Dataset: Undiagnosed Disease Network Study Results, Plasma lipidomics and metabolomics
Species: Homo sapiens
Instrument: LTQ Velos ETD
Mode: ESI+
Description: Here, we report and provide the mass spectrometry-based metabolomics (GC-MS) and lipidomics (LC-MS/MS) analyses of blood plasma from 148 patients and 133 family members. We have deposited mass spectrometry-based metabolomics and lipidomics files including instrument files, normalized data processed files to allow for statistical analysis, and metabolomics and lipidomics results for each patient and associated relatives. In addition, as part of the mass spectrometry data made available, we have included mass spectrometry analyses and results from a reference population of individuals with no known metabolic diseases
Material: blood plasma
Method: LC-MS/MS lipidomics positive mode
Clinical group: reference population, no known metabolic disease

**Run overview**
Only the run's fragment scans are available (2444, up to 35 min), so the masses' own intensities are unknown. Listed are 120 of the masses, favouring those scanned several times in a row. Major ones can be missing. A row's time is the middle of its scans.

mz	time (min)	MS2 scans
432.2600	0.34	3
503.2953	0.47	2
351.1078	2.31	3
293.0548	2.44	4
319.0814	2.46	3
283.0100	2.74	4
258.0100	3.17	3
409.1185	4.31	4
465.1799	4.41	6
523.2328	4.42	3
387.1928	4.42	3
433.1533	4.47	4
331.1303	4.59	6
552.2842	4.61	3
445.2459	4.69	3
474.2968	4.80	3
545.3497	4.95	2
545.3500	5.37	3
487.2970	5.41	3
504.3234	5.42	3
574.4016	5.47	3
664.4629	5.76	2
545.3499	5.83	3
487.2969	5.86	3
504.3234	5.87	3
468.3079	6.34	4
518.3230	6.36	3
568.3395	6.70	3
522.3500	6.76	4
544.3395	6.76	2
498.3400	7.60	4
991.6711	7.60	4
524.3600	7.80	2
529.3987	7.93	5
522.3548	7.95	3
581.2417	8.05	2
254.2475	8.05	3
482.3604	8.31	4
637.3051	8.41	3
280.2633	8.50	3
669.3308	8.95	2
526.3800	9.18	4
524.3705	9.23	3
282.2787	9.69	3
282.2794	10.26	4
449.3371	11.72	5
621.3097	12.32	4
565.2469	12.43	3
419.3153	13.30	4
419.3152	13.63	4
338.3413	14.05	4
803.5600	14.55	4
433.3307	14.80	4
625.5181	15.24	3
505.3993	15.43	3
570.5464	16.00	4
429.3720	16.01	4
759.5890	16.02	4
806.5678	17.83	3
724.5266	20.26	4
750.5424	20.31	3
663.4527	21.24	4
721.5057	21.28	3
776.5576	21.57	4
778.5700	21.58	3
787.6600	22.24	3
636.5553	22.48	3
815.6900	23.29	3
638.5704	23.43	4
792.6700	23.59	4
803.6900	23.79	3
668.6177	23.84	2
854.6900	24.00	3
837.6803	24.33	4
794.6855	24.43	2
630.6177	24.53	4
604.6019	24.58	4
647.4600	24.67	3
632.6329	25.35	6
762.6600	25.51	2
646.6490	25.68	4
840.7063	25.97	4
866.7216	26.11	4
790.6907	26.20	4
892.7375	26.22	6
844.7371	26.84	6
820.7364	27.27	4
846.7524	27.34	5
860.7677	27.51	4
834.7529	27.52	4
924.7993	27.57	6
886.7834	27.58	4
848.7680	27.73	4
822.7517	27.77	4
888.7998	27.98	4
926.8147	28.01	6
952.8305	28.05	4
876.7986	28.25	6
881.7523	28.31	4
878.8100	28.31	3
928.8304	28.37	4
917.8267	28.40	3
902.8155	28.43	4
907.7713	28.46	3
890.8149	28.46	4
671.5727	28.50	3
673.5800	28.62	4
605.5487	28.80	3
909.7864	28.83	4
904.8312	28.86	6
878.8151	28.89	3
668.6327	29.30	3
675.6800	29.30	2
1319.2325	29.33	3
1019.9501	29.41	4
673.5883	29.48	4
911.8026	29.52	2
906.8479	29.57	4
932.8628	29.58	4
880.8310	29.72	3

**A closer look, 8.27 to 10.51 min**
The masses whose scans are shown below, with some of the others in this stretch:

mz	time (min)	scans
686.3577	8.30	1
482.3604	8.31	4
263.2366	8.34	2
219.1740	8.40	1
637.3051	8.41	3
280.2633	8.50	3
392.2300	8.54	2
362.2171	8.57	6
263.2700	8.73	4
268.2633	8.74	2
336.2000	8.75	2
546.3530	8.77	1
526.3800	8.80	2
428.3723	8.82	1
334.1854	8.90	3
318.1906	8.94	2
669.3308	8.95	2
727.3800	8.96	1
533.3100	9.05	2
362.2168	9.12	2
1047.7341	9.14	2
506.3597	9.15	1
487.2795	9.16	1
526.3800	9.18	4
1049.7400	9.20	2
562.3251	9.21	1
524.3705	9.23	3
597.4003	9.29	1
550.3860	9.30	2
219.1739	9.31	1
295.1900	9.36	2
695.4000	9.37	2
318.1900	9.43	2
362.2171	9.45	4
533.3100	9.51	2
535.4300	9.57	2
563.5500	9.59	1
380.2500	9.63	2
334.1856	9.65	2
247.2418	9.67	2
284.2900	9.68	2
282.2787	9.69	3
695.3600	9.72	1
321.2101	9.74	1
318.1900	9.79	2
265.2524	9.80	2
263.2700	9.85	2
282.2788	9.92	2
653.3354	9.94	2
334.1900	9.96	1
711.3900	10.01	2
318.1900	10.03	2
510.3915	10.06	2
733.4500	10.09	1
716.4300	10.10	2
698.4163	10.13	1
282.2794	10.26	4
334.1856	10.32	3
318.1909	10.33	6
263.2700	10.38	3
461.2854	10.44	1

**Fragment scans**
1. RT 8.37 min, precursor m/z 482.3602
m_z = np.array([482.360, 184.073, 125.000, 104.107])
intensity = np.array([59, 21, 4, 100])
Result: Probably LPC O-16:0, C24H52NO6P, as [M+H]+.
Annotated peaks:
104.107 C5H14NO+
184.073 C5H15NO4P+
482.360 C24H53NO6P+ (precursor)

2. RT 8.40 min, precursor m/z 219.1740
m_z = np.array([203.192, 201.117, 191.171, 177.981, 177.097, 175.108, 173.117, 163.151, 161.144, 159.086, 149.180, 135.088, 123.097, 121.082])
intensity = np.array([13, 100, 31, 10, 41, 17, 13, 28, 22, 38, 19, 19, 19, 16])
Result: Ion formula probably C15H23O+. This scan alone may not settle the call. Much of the strong signal is not assigned to this ion.

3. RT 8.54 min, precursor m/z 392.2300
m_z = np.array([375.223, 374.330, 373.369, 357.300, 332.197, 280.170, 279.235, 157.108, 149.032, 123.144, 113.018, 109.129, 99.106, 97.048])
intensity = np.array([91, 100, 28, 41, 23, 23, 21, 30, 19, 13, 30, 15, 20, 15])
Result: Low-mass fragments fit 157.108 C6H13N4O+. No confident formula. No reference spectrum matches.

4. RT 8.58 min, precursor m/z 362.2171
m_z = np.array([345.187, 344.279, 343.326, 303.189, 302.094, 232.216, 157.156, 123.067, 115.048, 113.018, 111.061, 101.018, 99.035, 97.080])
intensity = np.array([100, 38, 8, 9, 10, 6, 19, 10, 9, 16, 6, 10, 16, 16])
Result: Ion formula C17H32NO7+; adduct and structure open. This scan alone may not settle the call.

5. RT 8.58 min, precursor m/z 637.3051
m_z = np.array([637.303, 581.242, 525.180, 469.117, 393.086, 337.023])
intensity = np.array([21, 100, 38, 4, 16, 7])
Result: Precursor loses C4H8 to 581.242. Tentative formulas, best first: C29H49O15+, score 0.86. Top candidate: [M+H]+ of C29H48O15. Under C29H49O15+: fragments: 581.242 C25H41O15+, 525.180 C21H33O15+, 469.117 C17H25O15+, 393.086 C11H21O15+. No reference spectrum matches.

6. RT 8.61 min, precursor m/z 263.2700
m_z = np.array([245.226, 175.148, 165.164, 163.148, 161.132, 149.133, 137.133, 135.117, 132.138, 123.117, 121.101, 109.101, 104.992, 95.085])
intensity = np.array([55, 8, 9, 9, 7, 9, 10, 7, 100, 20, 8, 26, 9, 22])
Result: Ion formula probably C14H35N2O2+. This scan alone may not settle the call.
Annotated peaks:
95.085 C7H11+
109.101 C8H13+
121.101 C9H13+
123.117 C9H15+
132.138 C7H18NO+
135.117 C10H15+
137.133 C10H17+

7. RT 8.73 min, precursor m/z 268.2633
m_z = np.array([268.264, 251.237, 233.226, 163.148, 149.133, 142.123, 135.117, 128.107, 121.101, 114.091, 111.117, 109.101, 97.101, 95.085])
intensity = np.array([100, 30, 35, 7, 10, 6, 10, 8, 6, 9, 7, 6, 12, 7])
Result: Probably FA 17:1 amide, C17H33NO, as [M+H]+.
Annotated peaks:
95.085 C7H11+
97.101 C7H13+
109.101 C8H13+
111.117 C8H15+
114.091 C6H12NO+
121.101 C9H13+
128.107 C7H14NO+
135.117 C10H15+
142.123 C8H16NO+
233.226 C17H29+
251.237 C17H31O+
268.264 C17H34NO+ (precursor)

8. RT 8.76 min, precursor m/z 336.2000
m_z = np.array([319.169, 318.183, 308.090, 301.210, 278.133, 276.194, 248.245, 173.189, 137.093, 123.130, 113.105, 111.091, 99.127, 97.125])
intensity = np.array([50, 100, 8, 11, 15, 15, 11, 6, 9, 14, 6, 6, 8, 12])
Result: Low-mass fragments fit 111.091 C6H11N2+. No confident formula. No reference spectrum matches.

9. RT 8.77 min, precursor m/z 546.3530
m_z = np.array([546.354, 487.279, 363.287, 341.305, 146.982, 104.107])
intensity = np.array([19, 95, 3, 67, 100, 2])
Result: Probably LPC 18:0, C26H54NO7P, as [M+Na]+.
Annotated peaks:
146.982 C2H5NaO4P+
341.305 C21H41O3+
487.279 C23H45NaO7P+
546.354 C26H54NNaO7P+ (precursor)

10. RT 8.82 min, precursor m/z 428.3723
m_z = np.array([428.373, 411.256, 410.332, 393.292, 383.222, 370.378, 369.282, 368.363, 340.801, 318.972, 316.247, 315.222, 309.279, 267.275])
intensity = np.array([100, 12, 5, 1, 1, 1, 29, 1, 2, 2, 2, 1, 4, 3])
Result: Ion formula probably C25H50NO4+.

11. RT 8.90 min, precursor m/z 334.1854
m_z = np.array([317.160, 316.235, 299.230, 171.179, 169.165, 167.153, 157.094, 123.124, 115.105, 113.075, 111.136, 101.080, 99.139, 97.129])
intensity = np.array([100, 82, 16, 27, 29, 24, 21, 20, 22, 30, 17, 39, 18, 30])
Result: Precursor loses NH3 to 317.160. No confident formula. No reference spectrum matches.

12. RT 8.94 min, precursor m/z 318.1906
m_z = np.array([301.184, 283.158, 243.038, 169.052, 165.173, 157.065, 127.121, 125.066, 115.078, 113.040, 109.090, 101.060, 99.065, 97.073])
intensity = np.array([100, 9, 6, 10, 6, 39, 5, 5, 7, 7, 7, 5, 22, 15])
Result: Ion formula C15H28NO6+; adduct and structure open. This scan alone may not settle the call.

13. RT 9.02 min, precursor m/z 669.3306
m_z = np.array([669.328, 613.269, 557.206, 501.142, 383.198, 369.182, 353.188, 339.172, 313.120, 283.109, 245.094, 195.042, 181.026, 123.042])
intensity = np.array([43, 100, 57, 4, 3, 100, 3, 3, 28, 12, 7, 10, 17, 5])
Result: Precursor loses C4H8 to 613.269. Tentative formulas, best first: C41H46N2NaO5+, score 0.12. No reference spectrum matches.

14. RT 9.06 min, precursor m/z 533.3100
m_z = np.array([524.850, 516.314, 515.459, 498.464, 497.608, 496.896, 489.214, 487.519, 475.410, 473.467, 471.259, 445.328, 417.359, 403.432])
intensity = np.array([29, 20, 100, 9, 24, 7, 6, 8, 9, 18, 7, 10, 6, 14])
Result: Ion formula probably C30H45O8+. This scan alone may not settle the call. Much of the strong signal is not assigned to this ion.

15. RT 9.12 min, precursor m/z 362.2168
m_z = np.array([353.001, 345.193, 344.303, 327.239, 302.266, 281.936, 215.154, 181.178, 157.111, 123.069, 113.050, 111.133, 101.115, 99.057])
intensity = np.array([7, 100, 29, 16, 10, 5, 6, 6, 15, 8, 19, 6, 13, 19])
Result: Ion formula C17H32NO7+; adduct and structure open. This scan alone may not settle the call.

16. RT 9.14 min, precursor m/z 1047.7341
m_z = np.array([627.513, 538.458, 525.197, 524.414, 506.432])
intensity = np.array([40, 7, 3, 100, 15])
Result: Ion formula C52H109N2O14P2+; adduct and structure open. This scan alone may not settle the call. Much of the strong signal is not assigned to this ion.

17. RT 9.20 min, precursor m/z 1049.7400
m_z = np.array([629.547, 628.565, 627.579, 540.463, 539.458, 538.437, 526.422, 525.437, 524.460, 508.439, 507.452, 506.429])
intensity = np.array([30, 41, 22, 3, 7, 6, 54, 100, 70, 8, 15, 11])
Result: Ion formula C52H109N2O14P2+; adduct and structure open. The selected precursor is its M+2 isotope peak.

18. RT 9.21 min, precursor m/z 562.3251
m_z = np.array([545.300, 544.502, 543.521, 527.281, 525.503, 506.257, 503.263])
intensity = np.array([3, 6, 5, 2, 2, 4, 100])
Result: Ion formula C26H54KNO7P+; adduct and structure open. This scan alone may not settle the call. Much of the strong signal is not assigned to this ion.

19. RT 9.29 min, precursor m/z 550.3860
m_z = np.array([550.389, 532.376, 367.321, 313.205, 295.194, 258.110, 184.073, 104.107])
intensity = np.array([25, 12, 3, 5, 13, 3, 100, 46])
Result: lysophosphatidylcholine; LPC 20:1; C28H56NO7P; [M+H]+.
Annotated peaks:
104.107 C5H14NO+
184.073 C5H15NO4P+
295.194 C20H25NO+•
532.376 C28H55NO6P+
550.389 C28H57NO7P+ (precursor)

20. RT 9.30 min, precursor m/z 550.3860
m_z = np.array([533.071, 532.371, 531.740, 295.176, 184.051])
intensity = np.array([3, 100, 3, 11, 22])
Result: Ion formula probably C28H57NO7P+.

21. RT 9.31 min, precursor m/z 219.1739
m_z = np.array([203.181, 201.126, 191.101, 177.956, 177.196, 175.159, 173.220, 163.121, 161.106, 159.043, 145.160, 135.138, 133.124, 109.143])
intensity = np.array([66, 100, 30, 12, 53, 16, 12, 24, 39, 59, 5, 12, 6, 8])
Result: Ion formula C15H23O+; adduct and structure open. This scan alone may not settle the call.

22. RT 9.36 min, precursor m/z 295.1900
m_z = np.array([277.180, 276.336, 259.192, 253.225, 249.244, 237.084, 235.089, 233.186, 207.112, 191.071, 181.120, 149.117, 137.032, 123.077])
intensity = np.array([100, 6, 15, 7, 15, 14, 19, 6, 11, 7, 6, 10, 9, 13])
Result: Ion formula C17H27O4+; adduct and structure open.
Annotated peaks:
149.117 C7H17O3+
277.180 C17H25O3+

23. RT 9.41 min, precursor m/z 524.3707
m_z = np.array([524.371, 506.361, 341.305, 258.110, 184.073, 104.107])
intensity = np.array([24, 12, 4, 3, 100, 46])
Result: lysophosphatidylcholine; LPC 18:0; C26H54NO7P; [M+H]+.
Annotated peaks:
104.107 C5H14NO+
184.073 C5H15NO4P+
506.361 C26H53NO6P+
524.371 C26H55NO7P+ (precursor)

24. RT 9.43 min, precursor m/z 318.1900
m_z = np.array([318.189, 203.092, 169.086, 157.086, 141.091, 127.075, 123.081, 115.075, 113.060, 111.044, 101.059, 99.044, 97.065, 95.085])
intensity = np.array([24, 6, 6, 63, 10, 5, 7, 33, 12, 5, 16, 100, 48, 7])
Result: Ion formula C15H28NO6+; adduct and structure open.
Annotated peaks:
95.085 C7H11+
97.065 C6H9O+
99.044 C5H7O2+
101.059 C5H9O2+
111.044 C6H7O2+
113.060 C6H9O2+
115.075 C6H11O2+
123.081 C8H11O+
127.075 C7H11O2+
141.091 C8H13O2+
157.086 C8H13O3+
169.086 C9H13O3+
203.092 C9H15O5+
318.189 C15H28NO6+ (precursor)

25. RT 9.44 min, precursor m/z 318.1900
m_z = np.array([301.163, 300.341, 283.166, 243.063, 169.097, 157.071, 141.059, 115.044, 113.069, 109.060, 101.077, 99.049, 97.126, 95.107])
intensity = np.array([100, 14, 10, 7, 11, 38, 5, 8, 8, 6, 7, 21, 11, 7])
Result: Ion formula probably C15H28NO6+. This scan alone may not settle the call.

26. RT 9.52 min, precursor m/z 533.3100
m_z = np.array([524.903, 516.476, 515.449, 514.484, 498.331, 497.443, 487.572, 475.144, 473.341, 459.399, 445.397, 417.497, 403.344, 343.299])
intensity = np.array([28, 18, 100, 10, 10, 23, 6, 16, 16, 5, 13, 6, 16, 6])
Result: Ion formula probably C28H46NaO8+. This scan alone may not settle the call.

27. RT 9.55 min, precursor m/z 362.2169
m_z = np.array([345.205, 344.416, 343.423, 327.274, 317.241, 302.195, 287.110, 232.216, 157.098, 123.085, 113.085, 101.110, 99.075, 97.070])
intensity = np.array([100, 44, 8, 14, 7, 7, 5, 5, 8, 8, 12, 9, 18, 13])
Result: Ion formula C17H32NO7+; adduct and structure open. This scan alone may not settle the call.

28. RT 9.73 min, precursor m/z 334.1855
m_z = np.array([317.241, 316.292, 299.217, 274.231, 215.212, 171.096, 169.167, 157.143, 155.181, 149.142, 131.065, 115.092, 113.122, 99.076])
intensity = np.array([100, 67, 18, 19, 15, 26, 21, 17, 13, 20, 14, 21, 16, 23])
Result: Ion formula C15H28NO7+; adduct and structure open. This scan alone may not settle the call.

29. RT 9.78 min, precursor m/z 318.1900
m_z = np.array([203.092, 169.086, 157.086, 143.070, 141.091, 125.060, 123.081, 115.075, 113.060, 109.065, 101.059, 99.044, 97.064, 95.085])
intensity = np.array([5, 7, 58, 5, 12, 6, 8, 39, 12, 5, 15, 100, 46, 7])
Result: Ion formula C15H28NO6+; adduct and structure open.
Annotated peaks:
95.085 C7H11+
97.064 C6H9O+
99.044 C5H7O2+
101.059 C5H9O2+
109.065 C7H9O+
113.060 C6H9O2+
115.075 C6H11O2+
123.081 C8H11O+
125.060 C7H9O2+
141.091 C8H13O2+
143.070 C7H11O3+
157.086 C8H13O3+
169.086 C9H13O3+
203.092 C9H15O5+

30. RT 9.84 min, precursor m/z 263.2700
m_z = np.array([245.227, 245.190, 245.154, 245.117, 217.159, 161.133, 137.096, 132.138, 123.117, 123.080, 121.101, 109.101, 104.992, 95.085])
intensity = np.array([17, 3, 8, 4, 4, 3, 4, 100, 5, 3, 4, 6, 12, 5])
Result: Ion formula probably C14H35N2O2+.
Annotated peaks:
95.085 C7H11+
109.101 C8H13+
123.117 C9H15+
132.138 C7H18NO+

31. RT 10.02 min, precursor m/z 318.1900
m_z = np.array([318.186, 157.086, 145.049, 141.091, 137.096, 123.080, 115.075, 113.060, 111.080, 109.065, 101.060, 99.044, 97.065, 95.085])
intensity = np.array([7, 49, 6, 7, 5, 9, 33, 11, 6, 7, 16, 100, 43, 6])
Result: Ion C15H28NO6+, likely [M+NH4]+ of C15H24O6; structure open.
Annotated peaks:
95.085 C7H11+
97.065 C6H9O+
99.044 C5H7O2+
101.060 C5H9O2+
109.065 C7H9O+
111.080 C7H11O+
113.060 C6H9O2+
115.075 C6H11O2+
123.080 C8H11O+
137.096 C9H13O+
141.091 C8H13O2+
145.049 C6H9O4+
157.086 C8H13O3+

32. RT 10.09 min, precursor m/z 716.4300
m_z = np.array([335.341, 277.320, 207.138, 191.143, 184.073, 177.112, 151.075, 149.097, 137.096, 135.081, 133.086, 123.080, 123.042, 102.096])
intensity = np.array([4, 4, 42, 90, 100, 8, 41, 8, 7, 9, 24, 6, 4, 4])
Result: Fragments are those of a phosphatidylcholine. Mass fits PC 32:9, C40H62NO8P, as [M+H]+.
Annotated peaks:
123.080 C8H11O+
135.081 C9H11O+
137.096 C9H13O+
149.097 C10H13O+
151.075 C9H11O2+
184.073 C5H15NO4P+
191.143 C13H19O+
207.138 C13H19O2+

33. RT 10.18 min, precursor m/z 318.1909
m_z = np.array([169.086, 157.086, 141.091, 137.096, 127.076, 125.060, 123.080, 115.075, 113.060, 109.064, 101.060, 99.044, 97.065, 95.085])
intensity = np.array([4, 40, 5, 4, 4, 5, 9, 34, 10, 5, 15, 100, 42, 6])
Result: Ion formula C15H28NO6+; adduct and structure open.
Annotated peaks:
95.085 C7H11+
97.065 C6H9O+
99.044 C5H7O2+
101.060 C5H9O2+
109.064 C7H9O+
113.060 C6H9O2+
115.075 C6H11O2+
123.080 C8H11O+
125.060 C7H9O2+
127.076 C7H11O2+
137.096 C9H13O+
141.091 C8H13O2+
157.086 C8H13O3+
169.086 C9H13O3+

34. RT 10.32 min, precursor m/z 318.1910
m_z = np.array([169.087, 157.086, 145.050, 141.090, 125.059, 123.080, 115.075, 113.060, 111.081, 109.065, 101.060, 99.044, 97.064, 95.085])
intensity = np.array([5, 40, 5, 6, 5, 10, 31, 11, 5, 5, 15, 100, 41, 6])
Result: Ion C15H28NO6+, likely [M+NH4]+ of C15H24O6; structure open.
Annotated peaks:
95.085 C7H11+
97.064 C6H9O+
99.044 C5H7O2+
101.060 C5H9O2+
109.065 C7H9O+
111.081 C7H11O+
113.060 C6H9O2+
115.075 C6H11O2+
123.080 C8H11O+
125.059 C7H9O2+
141.090 C8H13O2+
145.050 C6H9O4+
157.086 C8H13O3+
169.087 C9H13O3+

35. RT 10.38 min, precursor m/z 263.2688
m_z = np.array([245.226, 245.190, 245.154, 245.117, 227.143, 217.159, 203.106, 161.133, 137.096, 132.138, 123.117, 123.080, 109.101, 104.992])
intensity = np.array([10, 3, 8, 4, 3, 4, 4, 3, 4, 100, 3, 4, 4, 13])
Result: Ion formula probably C14H35N2O2+.
Annotated peaks:
132.138 C7H18NO+

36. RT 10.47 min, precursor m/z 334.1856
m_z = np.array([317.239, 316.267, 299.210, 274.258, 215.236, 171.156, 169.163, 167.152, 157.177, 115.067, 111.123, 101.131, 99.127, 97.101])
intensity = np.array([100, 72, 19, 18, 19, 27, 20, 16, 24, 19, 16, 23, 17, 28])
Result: Low-mass fragments fit 97.101 C7H13+. No confident formula. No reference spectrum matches.

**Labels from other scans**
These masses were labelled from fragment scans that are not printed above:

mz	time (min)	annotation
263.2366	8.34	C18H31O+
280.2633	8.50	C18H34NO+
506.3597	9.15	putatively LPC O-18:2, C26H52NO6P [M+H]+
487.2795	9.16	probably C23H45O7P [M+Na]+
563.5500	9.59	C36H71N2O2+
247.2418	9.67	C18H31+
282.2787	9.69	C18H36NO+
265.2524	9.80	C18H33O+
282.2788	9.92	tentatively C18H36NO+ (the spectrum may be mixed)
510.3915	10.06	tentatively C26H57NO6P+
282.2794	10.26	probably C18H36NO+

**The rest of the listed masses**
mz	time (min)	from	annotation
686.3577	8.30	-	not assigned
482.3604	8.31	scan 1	likely LPC O-16:0, C24H52NO6P [M+H]+
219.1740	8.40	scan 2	tentatively C15H23O+ (the spectrum may be mixed)
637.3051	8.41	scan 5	not assigned
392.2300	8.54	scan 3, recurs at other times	not assigned (perhaps background, or a peak's tail)
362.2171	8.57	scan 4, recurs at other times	probably C17H32NO7+ (perhaps background, or a peak's tail)
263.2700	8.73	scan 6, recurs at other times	tentatively C14H35N2O2+ (perhaps background, or a peak's tail)
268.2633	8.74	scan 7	likely FA 17:1 amide, C17H33NO [M+H]+, usually a lab contaminant
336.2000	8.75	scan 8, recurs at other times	not assigned (perhaps background, or a peak's tail)
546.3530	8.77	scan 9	likely LPC 18:0, C26H54NO7P [M+Na]+
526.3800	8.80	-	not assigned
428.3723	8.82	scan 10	tentatively C25H50NO4+
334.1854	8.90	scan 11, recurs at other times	not assigned (perhaps background, or a peak's tail)
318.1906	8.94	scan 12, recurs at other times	probably C15H28NO6+ (perhaps background, or a peak's tail)
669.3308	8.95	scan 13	not assigned
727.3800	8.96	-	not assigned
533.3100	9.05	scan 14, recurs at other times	tentatively C30H45O8+ (the spectrum may be mixed) (perhaps background, or a peak's tail)
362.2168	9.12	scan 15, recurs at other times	probably C17H32NO7+ (perhaps background, or a peak's tail)
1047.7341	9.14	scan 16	probably C52H109N2O14P2+ (the spectrum may be mixed)
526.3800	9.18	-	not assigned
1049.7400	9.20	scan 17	perhaps an isotope peak of C52H109N2O14P2+
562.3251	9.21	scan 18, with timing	probably [M+K]+ of the molecule that gives 524.3705 (LPC 18:0)
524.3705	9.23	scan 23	LPC 18:0, C26H54NO7P [M+H]+
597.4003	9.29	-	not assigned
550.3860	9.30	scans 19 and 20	LPC 20:1, C28H56NO7P [M+H]+
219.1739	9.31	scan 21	probably C15H23O+
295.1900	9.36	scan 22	C17H27O4+
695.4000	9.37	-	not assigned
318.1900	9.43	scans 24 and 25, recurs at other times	C15H28NO6+ (perhaps background, or a peak's tail)
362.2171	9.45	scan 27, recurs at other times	probably C17H32NO7+ (perhaps background, or a peak's tail)
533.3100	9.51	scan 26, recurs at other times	tentatively C28H46NaO8+ (perhaps background, or a peak's tail)
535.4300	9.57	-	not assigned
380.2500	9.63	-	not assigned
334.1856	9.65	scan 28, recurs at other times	probably C15H28NO7+ (perhaps background, or a peak's tail)
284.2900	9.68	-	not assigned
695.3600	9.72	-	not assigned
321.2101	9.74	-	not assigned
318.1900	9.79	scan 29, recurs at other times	C15H28NO6+ (perhaps background, or a peak's tail)
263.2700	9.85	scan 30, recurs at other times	tentatively C14H35N2O2+ (perhaps background, or a peak's tail)
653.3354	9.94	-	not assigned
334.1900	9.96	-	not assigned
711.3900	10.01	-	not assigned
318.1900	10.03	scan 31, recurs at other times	probably C15H24O6 [M+NH4]+ (perhaps background, or a peak's tail)
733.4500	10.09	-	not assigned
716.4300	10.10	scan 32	PC 32:9, C40H62NO8P [M+H]+
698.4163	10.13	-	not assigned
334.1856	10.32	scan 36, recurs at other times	not assigned (perhaps background, or a peak's tail)
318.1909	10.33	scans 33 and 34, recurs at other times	probably C15H24O6 [M+NH4]+ (perhaps background, or a peak's tail)
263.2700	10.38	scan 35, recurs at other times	tentatively C14H35N2O2+ (perhaps background, or a peak's tail)
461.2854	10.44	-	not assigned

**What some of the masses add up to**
- At 9.23 min, 2 masses probably come from one molecule, LPC 18:0 (C26H54NO7P): 524.3705 [M+H]+ and 562.3251 [M+K]+.